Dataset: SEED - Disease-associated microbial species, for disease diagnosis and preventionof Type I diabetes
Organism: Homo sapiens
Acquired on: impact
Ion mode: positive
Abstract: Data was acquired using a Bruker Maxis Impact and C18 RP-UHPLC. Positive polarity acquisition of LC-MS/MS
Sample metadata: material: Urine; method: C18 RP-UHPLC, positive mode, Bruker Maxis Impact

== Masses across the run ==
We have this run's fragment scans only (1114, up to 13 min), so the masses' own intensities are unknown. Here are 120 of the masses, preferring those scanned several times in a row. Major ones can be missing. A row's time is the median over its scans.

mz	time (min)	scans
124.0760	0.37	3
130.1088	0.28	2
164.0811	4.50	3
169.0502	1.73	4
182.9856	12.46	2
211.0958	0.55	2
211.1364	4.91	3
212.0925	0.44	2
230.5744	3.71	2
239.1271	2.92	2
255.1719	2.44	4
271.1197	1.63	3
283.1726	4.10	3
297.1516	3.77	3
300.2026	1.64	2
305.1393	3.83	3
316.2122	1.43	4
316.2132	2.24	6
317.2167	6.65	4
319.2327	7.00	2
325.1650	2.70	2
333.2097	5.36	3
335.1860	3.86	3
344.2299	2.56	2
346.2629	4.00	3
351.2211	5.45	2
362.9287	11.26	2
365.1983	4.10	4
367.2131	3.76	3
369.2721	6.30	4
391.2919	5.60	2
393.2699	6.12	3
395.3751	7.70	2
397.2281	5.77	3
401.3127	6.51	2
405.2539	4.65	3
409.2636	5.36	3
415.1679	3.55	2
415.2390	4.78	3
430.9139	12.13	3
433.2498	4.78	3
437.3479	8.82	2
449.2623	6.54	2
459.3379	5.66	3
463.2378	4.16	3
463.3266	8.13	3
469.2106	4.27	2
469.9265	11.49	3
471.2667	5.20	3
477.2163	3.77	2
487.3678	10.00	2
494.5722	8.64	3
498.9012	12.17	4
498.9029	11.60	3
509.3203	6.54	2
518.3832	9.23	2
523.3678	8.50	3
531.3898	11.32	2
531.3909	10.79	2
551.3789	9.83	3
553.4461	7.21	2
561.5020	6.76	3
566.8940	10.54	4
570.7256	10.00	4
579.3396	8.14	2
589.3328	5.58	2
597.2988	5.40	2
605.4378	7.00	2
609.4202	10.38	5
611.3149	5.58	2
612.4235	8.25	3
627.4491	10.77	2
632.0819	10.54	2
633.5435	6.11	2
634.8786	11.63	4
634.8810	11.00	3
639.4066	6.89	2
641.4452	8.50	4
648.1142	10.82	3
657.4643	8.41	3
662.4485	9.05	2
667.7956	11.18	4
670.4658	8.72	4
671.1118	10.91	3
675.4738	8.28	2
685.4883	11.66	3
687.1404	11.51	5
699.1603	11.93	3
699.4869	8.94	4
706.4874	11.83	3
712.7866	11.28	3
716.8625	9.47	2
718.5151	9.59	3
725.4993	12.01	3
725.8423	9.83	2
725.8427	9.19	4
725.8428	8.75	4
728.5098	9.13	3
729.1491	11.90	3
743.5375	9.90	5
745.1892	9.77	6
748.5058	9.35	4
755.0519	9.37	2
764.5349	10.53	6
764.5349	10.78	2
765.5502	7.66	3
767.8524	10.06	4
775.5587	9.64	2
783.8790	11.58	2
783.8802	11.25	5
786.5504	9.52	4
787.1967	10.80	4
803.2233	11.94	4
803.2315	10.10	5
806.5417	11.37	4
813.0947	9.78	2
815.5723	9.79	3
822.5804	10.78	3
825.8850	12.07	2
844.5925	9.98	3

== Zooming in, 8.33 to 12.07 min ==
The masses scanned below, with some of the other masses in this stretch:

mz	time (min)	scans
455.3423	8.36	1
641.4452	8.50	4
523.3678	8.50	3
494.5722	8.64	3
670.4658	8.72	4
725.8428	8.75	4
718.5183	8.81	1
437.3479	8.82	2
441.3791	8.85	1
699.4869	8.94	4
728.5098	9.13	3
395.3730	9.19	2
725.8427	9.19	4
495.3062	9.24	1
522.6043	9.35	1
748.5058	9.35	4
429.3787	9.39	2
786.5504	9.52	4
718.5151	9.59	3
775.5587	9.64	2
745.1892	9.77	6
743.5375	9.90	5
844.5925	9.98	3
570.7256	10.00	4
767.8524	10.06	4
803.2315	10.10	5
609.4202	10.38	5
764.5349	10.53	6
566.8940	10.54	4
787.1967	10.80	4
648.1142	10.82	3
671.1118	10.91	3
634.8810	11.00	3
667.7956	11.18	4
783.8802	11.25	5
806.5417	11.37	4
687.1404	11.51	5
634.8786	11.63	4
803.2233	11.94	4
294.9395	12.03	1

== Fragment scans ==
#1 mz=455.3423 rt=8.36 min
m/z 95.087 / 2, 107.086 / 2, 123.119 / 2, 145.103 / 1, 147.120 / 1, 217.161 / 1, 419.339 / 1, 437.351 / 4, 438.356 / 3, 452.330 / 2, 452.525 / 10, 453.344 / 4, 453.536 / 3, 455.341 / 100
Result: Small ions: 123.119 C9H15+, 107.086 C8H11+, 95.087 C7H11+.

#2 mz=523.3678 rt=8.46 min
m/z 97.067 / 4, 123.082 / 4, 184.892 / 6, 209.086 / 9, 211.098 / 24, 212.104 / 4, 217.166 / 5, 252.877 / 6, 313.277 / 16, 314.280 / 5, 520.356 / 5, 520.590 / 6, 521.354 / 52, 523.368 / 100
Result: Ion formula probably C28H52NaO7+. A better scan would help confirm this.

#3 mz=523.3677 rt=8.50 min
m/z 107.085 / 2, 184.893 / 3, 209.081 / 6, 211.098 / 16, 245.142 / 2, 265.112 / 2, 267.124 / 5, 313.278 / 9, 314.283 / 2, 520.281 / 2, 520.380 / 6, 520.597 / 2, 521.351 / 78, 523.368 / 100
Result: Ion formula probably C28H52NaO7+.

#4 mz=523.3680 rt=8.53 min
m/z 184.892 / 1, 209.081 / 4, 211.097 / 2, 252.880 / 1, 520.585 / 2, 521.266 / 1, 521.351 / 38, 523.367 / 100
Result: Formula candidates: C30H51O7+ 0.09.

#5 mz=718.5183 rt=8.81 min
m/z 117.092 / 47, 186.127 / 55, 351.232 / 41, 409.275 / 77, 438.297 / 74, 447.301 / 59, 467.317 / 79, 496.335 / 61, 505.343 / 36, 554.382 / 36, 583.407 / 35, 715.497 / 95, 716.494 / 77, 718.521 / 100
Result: Formula candidates: C42H73NO6P+ 0.10.

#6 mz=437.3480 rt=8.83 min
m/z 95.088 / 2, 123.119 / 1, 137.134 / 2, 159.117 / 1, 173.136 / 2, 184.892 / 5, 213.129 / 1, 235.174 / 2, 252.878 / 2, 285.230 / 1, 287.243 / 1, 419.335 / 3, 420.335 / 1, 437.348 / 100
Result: Precursor loses H2O to 419.335. Small ions: 137.134 C10H17+.

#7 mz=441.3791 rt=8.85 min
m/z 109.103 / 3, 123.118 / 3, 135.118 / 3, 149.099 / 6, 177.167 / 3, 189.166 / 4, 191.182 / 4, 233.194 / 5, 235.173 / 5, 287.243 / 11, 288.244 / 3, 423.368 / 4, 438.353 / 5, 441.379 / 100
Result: Precursor loses H2O to 423.368. Small ions: 135.118 C10H15+, 123.118 C9H15+, 109.103 C8H13+.

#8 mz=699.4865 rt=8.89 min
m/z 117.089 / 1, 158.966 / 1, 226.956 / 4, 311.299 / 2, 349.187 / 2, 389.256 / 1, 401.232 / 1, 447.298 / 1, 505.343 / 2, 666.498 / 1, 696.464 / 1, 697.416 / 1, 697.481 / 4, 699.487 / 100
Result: No confident match or formula.

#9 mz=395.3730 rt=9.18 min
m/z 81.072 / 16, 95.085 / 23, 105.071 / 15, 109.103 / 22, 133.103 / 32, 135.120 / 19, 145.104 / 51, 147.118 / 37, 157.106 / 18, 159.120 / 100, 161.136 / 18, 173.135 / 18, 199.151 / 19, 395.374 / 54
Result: Small ions: 109.103 C8H13+.

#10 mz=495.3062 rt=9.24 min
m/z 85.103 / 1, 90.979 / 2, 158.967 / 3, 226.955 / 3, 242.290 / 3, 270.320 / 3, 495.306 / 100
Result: Ion formula probably C29H45NaO3P+. This ion alone may not settle the call.

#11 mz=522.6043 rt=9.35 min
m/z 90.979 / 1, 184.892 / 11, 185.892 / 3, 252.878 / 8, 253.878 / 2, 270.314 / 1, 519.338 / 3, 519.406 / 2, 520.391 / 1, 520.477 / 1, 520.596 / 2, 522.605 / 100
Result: Reads as inorganic or metal-containing ion.

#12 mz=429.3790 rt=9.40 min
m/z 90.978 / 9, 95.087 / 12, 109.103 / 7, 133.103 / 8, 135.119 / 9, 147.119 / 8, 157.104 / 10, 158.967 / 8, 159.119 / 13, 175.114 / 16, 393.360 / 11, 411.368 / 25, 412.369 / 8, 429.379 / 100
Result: Precursor loses H2O to 411.368, 2 H2O to 393.360. Small ions: 95.087 C7H11+.

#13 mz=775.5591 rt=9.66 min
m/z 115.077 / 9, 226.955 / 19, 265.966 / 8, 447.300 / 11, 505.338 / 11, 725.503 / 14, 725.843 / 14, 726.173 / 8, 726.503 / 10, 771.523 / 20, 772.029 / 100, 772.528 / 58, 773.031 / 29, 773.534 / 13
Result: Small ions: 115.077 C6H11O2+.

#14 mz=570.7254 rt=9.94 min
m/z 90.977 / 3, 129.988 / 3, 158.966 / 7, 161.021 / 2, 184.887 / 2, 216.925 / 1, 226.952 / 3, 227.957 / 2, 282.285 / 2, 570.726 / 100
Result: Reads as inorganic or metal-containing ion.

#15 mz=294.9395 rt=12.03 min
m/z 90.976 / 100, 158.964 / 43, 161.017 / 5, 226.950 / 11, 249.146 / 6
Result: Reads as salt cluster ion.

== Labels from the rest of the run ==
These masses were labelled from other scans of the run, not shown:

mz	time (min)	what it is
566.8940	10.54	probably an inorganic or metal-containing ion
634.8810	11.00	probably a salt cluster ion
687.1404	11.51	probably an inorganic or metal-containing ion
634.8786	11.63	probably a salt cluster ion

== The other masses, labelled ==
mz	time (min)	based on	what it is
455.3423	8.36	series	probably an ethoxylated polymer, in a series 44.026 Da apart in neutral mass
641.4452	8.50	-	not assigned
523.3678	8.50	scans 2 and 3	tentatively C28H52NaO7+
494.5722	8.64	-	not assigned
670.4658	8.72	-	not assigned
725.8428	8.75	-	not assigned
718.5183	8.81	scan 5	not assigned
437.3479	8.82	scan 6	not assigned
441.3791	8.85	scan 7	not assigned
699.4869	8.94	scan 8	not assigned
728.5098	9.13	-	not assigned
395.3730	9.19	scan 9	not assigned
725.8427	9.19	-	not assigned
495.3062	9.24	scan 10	tentatively C29H45NaO3P+
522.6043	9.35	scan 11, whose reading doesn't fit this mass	not assigned
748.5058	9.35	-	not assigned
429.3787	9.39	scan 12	not assigned
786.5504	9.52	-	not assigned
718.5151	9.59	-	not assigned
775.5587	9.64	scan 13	not assigned
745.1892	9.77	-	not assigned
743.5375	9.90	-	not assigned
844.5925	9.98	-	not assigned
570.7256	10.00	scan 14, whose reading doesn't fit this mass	not assigned
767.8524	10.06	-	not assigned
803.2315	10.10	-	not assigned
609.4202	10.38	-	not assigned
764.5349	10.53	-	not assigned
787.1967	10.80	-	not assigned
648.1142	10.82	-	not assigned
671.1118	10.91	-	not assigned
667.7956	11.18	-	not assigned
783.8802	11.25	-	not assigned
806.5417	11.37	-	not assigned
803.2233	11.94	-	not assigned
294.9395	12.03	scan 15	probably a salt cluster ion